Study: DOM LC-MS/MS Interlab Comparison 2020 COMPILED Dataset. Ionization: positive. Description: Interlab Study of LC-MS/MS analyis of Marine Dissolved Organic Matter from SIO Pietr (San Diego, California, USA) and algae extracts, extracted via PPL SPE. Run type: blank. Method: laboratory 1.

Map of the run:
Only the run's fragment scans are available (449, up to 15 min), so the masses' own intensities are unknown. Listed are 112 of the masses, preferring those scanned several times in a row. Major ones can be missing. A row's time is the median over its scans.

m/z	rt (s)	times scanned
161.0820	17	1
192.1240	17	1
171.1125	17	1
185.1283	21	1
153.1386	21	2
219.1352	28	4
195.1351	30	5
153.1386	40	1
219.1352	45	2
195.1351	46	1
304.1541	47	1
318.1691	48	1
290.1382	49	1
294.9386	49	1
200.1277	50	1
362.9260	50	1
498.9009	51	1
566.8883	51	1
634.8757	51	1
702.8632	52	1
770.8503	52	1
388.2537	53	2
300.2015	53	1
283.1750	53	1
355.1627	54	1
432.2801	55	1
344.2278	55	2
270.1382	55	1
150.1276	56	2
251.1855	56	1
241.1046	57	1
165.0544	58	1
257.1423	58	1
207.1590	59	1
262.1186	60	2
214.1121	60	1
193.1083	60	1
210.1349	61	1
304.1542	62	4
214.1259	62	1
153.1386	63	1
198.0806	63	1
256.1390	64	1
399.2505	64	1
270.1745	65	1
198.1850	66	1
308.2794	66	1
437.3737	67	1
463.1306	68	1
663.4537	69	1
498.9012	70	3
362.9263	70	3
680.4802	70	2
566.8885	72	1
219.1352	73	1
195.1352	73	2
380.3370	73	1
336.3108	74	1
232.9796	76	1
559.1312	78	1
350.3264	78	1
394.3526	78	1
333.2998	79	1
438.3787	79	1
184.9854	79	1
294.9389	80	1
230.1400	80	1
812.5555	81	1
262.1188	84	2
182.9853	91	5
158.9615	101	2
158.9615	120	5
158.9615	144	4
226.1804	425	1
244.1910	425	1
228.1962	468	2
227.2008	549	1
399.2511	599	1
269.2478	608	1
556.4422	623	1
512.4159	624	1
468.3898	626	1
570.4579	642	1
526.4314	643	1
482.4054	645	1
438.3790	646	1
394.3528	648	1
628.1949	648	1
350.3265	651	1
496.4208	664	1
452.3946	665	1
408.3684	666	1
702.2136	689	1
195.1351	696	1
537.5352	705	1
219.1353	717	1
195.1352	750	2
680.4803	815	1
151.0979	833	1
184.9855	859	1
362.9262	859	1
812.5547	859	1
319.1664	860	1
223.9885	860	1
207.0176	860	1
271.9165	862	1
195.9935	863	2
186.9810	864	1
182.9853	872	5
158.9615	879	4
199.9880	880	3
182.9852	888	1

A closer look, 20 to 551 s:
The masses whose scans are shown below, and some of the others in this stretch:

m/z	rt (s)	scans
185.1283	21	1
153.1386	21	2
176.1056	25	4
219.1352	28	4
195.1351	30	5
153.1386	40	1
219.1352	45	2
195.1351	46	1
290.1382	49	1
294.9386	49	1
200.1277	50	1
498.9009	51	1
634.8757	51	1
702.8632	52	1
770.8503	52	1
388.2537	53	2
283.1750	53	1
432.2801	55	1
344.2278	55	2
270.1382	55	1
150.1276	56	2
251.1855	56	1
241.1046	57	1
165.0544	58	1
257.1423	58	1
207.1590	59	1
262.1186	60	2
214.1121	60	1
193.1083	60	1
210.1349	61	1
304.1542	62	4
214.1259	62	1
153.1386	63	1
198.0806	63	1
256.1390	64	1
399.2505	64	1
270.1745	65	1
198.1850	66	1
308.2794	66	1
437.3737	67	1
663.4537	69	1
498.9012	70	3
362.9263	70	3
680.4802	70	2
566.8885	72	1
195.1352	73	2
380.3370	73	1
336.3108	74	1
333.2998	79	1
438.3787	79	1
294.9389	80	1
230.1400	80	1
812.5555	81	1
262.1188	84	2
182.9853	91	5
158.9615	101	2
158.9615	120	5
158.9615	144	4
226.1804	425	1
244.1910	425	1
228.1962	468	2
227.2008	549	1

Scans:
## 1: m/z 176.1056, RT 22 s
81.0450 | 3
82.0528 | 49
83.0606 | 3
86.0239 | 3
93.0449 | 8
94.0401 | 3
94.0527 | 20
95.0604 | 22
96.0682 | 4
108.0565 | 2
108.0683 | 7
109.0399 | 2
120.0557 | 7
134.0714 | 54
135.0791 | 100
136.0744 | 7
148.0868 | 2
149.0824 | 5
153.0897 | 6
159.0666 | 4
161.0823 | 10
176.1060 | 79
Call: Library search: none. No formula scored well. Low-mass fragments fit 134.0714 C7H8N3+, 120.0557 C6H6N3+.

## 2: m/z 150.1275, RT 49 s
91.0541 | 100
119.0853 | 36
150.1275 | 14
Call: The ion is C10H16N+. Class: Benzene and substituted derivatives.
Annotated peaks:
  91.0541: C7H7+ (loss of C3H9N)
  119.0853: C9H11+ (loss of CH5N)
  150.1275: precursor

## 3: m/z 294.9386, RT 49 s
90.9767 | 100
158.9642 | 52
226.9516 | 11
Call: Reads as salt cluster ion.

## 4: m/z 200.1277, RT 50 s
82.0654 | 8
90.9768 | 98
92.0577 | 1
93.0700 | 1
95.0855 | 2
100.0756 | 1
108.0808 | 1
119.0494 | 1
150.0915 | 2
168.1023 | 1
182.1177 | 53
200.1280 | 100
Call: Ion formula probably C10H18NO3+.

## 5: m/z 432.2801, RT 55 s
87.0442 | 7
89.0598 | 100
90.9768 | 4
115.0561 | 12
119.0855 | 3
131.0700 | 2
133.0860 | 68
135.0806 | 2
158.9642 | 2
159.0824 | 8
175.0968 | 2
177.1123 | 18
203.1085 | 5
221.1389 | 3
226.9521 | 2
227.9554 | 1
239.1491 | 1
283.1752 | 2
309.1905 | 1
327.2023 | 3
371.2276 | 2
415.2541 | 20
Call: [M+NH4]+ of C18H38O10, probably Nonaethylene glycol, OCCOCCOCCOCCOCCOCCOCCOCCOCCO. Class: Organooxygen compounds.
Chance of each structure for C18H38O10 [M+NH4]+:
  Nonaethylene glycol, OCCOCCOCCOCCOCCOCCOCCOCCOCCO, p=87%
  something else, p=13%
Annotated peaks:
  87.0442: C4H7O2+
  89.0598: C4H9O2+
  133.0860: C6H13O3+
  177.1123: C8H17O4+
  415.2541: C18H39O10+ (loss of NH3)

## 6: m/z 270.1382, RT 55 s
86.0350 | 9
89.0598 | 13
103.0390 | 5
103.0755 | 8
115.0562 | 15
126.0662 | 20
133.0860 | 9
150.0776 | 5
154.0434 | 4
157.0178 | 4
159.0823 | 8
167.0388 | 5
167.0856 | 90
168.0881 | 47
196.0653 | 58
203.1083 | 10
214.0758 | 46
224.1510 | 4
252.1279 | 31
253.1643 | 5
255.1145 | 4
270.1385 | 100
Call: C11H20N5OS+; most likely C11H19N5OS as [M+H]+. No structure assigned.
Chance of each structure for C11H19N5OS [M+H]+:
  CS(=O)c1nc(NC2CC2)nc(NC(C)(C)C)n1, p=28%
  something else, p=72%
Annotated peaks:
  126.0662: C5H8N3O+
  150.0776: C6H8N5+
  167.0388: C6H7N4S+
  168.0881: C6H10N5O+
  196.0653: C7H10N5S+ (loss of C4H10O)
  214.0758: C7H12N5OS+ (loss of C4H8)
  224.1510: C10H18N5O+ (loss of CH2S)
  252.1279: C11H18N5S+ (loss of H2O)
  270.1385: precursor

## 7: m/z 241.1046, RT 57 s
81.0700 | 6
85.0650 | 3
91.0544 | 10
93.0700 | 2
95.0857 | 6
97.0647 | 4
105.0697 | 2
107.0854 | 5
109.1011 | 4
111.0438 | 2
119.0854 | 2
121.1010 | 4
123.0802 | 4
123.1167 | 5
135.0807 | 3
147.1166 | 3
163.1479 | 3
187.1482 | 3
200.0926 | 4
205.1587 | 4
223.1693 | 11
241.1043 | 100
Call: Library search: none. No formula scored well. Low-mass fragments fit 109.1011 C8H13+, 105.0697 C8H9+, 95.0857 C7H11+, 91.0544 C7H7+, 85.0650 C5H9O+, 81.0700 C6H9+. Commonly read as 91.0544 (benzyl or tropylium), though other structures fit.

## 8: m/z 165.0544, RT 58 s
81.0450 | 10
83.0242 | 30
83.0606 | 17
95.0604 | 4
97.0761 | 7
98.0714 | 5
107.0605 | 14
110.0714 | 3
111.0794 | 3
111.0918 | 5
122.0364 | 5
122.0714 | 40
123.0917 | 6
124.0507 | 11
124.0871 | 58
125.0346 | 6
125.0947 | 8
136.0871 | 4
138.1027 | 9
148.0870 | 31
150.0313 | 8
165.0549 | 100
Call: Ion formula probably C9H9O3+. The call may need more than this one scan. Some main peaks are unassigned, so the spectrum may be mixed.

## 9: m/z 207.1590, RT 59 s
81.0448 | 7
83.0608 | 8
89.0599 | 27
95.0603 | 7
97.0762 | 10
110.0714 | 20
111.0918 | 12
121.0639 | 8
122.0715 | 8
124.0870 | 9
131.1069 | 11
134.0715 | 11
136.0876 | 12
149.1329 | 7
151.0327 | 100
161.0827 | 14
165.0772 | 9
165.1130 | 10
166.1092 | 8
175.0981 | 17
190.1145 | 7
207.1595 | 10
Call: Ion formula probably C10H23O4+. The call may need more than this one scan. Some main peaks are unassigned, so the spectrum may be mixed.

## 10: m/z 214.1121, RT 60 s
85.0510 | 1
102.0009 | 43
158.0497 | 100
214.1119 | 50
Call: C8H16N5S+; most likely C8H15N5S as [M+H]+. No structure assigned.

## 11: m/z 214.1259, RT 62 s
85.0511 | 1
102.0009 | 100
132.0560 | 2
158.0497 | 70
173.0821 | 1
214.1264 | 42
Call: [M+H]+ of C11H19NOS, probably Octhilinone, CCCCCCCCn1sccc1=O.
Chance of each structure for C11H19NOS [M+H]+:
  Octhilinone, CCCCCCCCn1sccc1=O, p=86%
  something else, p=14%
Annotated peaks:
  102.0009: C3H4NOS+
  214.1264: precursor

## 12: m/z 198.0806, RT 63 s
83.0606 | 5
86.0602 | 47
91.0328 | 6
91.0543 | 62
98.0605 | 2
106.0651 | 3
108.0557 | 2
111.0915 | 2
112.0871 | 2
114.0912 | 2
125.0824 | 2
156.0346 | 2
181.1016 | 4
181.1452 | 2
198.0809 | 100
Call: Ion formula probably C7H12N5S+. The call may need more than this one scan.
Chance of each structure for C7H11N5S [M+H]+:
  2-N-cyclopropyl-6-methylsulfanyl-1,3,5-triazine-2,4-diamine, CSc1nc(N)nc(NC2CC2)n1, p=9%
  6-methylsulfanyl-2-N-prop-2-enyl-1,3,5-triazine-2,4-diamine, C=CCNc1nc(N)nc(SC)n1, p=7%
  something else, p=84%
Annotated peaks:
  83.0606: C4H7N2+
  91.0328: C2H7N2S+
  198.0809: precursor

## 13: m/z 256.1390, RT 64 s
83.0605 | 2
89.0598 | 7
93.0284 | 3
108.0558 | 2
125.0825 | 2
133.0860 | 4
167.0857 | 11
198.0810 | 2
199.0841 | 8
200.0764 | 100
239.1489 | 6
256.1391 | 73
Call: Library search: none. No formula scored well. Mass differences fit C4H8 to 200.0764. Low-mass fragments fit 89.0598 C4H9O2+.

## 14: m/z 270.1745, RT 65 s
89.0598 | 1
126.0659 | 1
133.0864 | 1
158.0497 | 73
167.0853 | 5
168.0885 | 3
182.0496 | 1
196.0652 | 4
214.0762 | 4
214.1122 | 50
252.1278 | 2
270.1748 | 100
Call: C12H24N5S+; most likely C12H23N5S as [M+H]+. No structure assigned.
Chance of each structure for C12H23N5S [M+H]+:
  CSc1nc(NCC(C)C)nc(NCC(C)C)n1, p=8%
  CSc1nc(NC(C)(C)C)nc(NC(C)(C)C)n1, p=7%
  something else, p=85%
Annotated peaks:
  214.1122: C8H16N5S+ (loss of C4H8)
  270.1748: precursor

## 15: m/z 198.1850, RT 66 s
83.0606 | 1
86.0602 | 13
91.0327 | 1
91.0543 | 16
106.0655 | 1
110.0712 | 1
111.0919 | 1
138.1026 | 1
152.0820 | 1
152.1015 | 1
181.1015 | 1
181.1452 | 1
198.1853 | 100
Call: Ion formula probably C12H24NO+. The call may need more than this one scan.
Annotated peaks:
  86.0602: C4H8NO+
  91.0543: C7H7+
  198.1853: precursor

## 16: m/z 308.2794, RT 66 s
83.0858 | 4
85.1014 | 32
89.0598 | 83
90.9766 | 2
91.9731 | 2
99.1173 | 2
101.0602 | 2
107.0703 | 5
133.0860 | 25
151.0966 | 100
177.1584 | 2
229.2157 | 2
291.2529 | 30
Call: [M+NH4]+ of C16H34O4; a weak lead is 2-[2-(2-decoxyethoxy)ethoxy]ethanol, CCCCCCCCCCOCCOCCOCCO or something close to it.
Chance of each structure for C16H34O4 [M+NH4]+:
  2-[2-(2-decoxyethoxy)ethoxy]ethanol, CCCCCCCCCCOCCOCCOCCO, p=34%
  2-[2-[2-(8-methylnonoxy)ethoxy]ethoxy]ethanol, CC(C)CCCCCCCOCCOCCOCCO, p=11%
  something else, p=55%
Annotated peaks:
  85.1014: C6H13+
  107.0703: C4H11O3+
  151.0966: C6H15O4+
  291.2529: C16H35O4+ (loss of NH3)

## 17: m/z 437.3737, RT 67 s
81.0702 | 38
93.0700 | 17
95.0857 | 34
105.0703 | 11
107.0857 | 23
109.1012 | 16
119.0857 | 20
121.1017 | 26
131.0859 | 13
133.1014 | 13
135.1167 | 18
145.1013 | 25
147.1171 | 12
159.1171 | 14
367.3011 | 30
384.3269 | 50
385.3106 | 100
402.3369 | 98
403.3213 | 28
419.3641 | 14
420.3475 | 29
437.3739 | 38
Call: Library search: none. Formula candidates: C26H49N2O3+ 0.96. The first would be C26H48N2O3 as [M+H]+. Under C26H49N2O3+: peaks explained: 420.3475 C26H46NO3+, 419.3641 C26H47N2O2+, 402.3369 C26H44NO2+, 384.3269 C26H42NO+, 159.1171 C12H15+, 147.1171 C11H15+, 145.1013 C11H13+, 135.1167 C10H15+, 133.1014 C10H13+, 131.0859 C10H11+, 121.1017 C9H13+, 119.0857 C9H11+, 109.1012 C8H13+, 107.0857 C8H11+, 105.0703 C8H9+, 95.0857 C7H11+, 93.0700 C7H9+, 81.0702 C6H9+. Mass differences fit NH3 to 420.3475, H2O to 419.3641, H2O + NH3 to 402.3369.

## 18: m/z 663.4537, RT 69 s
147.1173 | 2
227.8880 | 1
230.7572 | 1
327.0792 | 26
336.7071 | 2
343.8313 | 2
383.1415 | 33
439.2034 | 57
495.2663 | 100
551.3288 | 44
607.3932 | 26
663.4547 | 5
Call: [M+H]+ of C42H63O4P, probably Tris(2,4-di-tert-butylphenyl)phosphate, CC(C)(C)c1ccc(OP(=O)(Oc2ccc(C(C)(C)C)cc2C(C)(C)C)Oc2ccc(C(C)(C)C)cc2C(C)(C)C)c(C(C)(C)C)c1.
Chance of each structure for C42H63O4P [M+H]+:
  Tris(2,4-di-tert-butylphenyl)phosphate, CC(C)(C)c1ccc(OP(=O)(Oc2ccc(C(C)(C)C)cc2C(C)(C)C)Oc2ccc(C(C)(C)C)cc2C(C)(C)C)c(C(C)(C)C)c1, p=77%
  tris(3,5-ditert-butylphenyl) phosphate, CC(C)(C)c1cc(OP(=O)(Oc2cc(C(C)(C)C)cc(C(C)(C)C)c2)Oc2cc(C(C)(C)C)cc(C(C)(C)C)c2)cc(C(C)(C)C)c1, p=4%
  something else, p=19%
Annotated peaks:
  383.1415: C22H24O4P+
  439.2034: C26H32O4P+
  495.2663: C30H40O4P+
  551.3288: C34H48O4P+
  607.3932: C38H56O4P+ (loss of C4H8)
  663.4547: precursor

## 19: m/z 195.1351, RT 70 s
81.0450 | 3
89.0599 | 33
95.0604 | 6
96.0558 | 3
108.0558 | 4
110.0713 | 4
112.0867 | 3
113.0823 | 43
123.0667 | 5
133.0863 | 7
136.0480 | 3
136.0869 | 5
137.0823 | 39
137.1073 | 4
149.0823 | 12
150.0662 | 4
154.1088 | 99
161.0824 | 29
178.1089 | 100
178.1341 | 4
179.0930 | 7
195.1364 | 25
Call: Ion formula probably C8H15N6+.
Annotated peaks:
  95.0604: C5H7N2+
  110.0713: C5H8N3+ (loss of C3H7N3)
  113.0823: C4H9N4+ (loss of C4H6N2)
  123.0667: C5H7N4+ (loss of C3H8N2)
  136.0869: C7H10N3+ (loss of CH5N3)
  137.0823: C6H9N4+ (loss of C2H6N2)
  149.0823: C7H9N4+ (loss of CH6N2)
  154.1088: C6H12N5+ (loss of C2H3N)
  178.1089: C8H12N5+ (loss of NH3)
  195.1364: precursor

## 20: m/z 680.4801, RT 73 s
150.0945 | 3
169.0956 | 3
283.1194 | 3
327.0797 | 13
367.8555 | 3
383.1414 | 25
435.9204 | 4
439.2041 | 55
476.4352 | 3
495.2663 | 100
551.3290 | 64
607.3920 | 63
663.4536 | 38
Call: Elutes with scan 18, and the two masses fit one molecule, C42H63O4P, as [M+H]+ there and [M+NH4]+ here. [M+NH4]+ of C42H63O4P, probably Tris(2,4-di-tert-butylphenyl)phosphate, CC(C)(C)c1ccc(OP(=O)(Oc2ccc(C(C)(C)C)cc2C(C)(C)C)Oc2ccc(C(C)(C)C)cc2C(C)(C)C)c(C(C)(C)C)c1.
Chance of each structure for C42H63O4P [M+NH4]+:
  Tris(2,4-di-tert-butylphenyl)phosphate, CC(C)(C)c1ccc(OP(=O)(Oc2ccc(C(C)(C)C)cc2C(C)(C)C)Oc2ccc(C(C)(C)C)cc2C(C)(C)C)c(C(C)(C)C)c1, p=84%
  something else, p=16%
Annotated peaks:
  383.1414: C22H24O4P+
  439.2041: C26H32O4P+
  495.2663: C30H40O4P+
  551.3290: C34H48O4P+
  607.3920: C38H56O4P+ (loss of C4H11N)
  663.4536: C42H64O4P+ (loss of NH3)

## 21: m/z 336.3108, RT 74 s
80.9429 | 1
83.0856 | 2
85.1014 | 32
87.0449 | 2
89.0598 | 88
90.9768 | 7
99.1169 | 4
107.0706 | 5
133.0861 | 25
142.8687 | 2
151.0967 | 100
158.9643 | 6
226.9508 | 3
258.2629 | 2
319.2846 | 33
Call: [M+NH4]+ of C18H38O4; probably Triethylene Glycol Monododecyl Ether, CCCCCCCCCCCCOCCOCCOCCO or a near isomer.
Annotated peaks:
  85.1014: C6H13+
  99.1169: C7H15+
  107.0706: C4H11O3+
  151.0967: C6H15O4+
  319.2846: C18H39O4+ (loss of NH3)

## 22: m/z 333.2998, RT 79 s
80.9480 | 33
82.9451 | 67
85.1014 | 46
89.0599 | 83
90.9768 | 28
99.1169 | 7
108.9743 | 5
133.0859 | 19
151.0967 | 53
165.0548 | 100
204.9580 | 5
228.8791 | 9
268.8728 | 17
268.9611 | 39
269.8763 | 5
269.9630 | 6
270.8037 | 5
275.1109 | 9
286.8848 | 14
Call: C19H41O4+; most likely C19H40O4 as [M+H]+. No structure assigned.

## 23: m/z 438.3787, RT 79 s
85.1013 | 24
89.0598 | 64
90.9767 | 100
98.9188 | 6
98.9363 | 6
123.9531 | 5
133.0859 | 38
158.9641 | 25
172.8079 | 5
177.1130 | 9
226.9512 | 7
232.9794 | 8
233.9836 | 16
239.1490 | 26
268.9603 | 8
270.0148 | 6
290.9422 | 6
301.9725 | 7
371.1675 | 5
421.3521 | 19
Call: C23H52NO6+; most likely C23H48O6 as [M+NH4]+. No structure assigned.
Chance of each structure for C23H48O6 [M+NH4]+:
  2-[2-[2-[2-(2-tridecoxyethoxy)ethoxy]ethoxy]ethoxy]ethanol, CCCCCCCCCCCCCOCCOCCOCCOCCOCCO, p=13%
  something else, p=87%
Annotated peaks:
  85.1013: C6H13+
  239.1490: C10H23O6+
  421.3521: C23H49O6+ (loss of NH3)

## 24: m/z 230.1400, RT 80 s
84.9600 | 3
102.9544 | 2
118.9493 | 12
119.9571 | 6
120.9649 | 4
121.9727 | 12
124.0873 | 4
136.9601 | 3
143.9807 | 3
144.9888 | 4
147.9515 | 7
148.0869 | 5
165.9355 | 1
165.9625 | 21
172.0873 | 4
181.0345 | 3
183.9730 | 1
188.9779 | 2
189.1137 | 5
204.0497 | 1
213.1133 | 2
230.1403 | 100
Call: Ion formula probably C12H16N5+. The call may need more than this one scan.

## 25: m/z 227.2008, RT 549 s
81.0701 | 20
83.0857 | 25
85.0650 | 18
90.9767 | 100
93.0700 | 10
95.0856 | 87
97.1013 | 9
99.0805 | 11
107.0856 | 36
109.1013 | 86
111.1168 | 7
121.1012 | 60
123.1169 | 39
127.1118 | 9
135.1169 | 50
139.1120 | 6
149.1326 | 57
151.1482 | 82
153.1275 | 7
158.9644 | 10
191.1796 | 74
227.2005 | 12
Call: C14H27O2+; most likely C14H26O2 as [M+H]+. No structure assigned.
Annotated peaks:
  81.0701: C6H9+
  83.0857: C6H11+
  85.0650: C5H9O+
  93.0700: C7H9+
  95.0856: C7H11+
  97.1013: C7H13+
  99.0805: C6H11O+
  107.0856: C8H11+
  109.1013: C8H13+
  111.1168: C8H15+
  121.1012: C9H13+
  123.1169: C9H15+
  127.1118: C8H15O+
  139.1120: C9H15O+ (loss of C5H12O)
  149.1326: C11H17+
  151.1482: C11H19+ (loss of C3H8O2)
  153.1275: C10H17O+ (loss of C4H10O)
  191.1796: C14H23+ (loss of 2 H2O)
  227.2005: precursor

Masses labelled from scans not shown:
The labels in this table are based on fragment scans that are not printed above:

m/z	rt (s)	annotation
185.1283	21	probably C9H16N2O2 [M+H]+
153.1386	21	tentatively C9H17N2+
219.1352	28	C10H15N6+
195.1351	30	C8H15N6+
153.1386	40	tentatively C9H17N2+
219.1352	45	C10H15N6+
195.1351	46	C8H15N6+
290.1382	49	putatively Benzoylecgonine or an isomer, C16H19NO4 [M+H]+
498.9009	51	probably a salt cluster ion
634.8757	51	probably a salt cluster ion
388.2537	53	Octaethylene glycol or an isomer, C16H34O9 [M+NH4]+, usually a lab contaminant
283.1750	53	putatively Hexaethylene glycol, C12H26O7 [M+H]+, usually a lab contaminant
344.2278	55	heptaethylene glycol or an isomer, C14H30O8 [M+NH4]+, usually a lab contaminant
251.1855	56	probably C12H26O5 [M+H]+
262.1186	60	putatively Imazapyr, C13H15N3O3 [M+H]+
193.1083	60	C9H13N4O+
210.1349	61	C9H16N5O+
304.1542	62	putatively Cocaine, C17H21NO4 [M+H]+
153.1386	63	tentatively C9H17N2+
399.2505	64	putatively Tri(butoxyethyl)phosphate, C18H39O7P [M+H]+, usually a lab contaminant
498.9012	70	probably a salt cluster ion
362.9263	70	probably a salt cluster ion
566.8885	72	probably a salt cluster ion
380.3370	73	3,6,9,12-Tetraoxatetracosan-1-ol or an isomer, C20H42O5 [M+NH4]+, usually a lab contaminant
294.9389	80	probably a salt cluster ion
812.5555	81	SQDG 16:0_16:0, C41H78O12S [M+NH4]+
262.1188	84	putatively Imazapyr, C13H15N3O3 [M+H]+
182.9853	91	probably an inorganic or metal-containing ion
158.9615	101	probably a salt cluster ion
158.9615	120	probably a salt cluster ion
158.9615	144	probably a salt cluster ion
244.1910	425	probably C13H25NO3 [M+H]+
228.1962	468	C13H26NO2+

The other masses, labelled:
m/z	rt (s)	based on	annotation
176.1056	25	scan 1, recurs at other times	not assigned (perhaps background, or a peak's tail)
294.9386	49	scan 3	probably a salt cluster ion
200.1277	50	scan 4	tentatively C10H18NO3+
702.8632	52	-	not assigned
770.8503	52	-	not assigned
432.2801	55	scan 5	likely Nonaethylene glycol, C18H38O10 [M+NH4]+, usually a lab contaminant
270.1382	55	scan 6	probably C11H19N5OS [M+H]+
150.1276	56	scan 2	C10H16N+
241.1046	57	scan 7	not assigned
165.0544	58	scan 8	tentatively C9H9O3+ (the spectrum may be mixed)
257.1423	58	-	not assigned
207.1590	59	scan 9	tentatively C10H23O4+ (the spectrum may be mixed)
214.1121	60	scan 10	probably C8H15N5S [M+H]+
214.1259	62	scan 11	likely Octhilinone, C11H19NOS [M+H]+, usually a lab contaminant
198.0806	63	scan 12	tentatively C7H12N5S+
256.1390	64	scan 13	not assigned
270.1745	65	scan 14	probably C12H23N5S [M+H]+
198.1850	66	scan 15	tentatively C12H24NO+
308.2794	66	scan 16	tentatively 2-[2-(2-decoxyethoxy)ethoxy]ethanol or an isomer, C16H34O4 [M+NH4]+, usually a lab contaminant
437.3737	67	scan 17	not assigned
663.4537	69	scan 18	likely Tris(2,4-di-tert-butylphenyl)phosphate, C42H63O4P [M+H]+, usually a lab contaminant
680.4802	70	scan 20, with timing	probably [M+NH4]+ of the molecule that gives 663.4537 (likely Tris(2,4-di-tert-butylphenyl)phosphate), usually a lab contaminant
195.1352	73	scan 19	tentatively C8H15N6+
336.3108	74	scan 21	likely Triethylene Glycol Monododecyl Ether or an isomer, C18H38O4 [M+NH4]+, usually a lab contaminant
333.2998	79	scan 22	probably C19H40O4 [M+H]+
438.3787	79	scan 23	probably C23H48O6 [M+NH4]+
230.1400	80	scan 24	tentatively C12H16N5+
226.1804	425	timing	probably [M+H-H2O]+ of the molecule that gives 244.1910 (C13H25NO3)
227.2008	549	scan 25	probably C14H26O2 [M+H]+

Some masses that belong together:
- At 69 s, 2 masses probably come from one molecule, likely Tris(2,4-di-tert-butylphenyl)phosphate (C42H63O4P), usually a lab contaminant: 663.4537 [M+H]+ and 680.4802 [M+NH4]+.
- At 425 s, 2 masses probably come from one molecule, C13H25NO3: 244.1910 [M+H]+ and 226.1804 [M+H-H2O]+.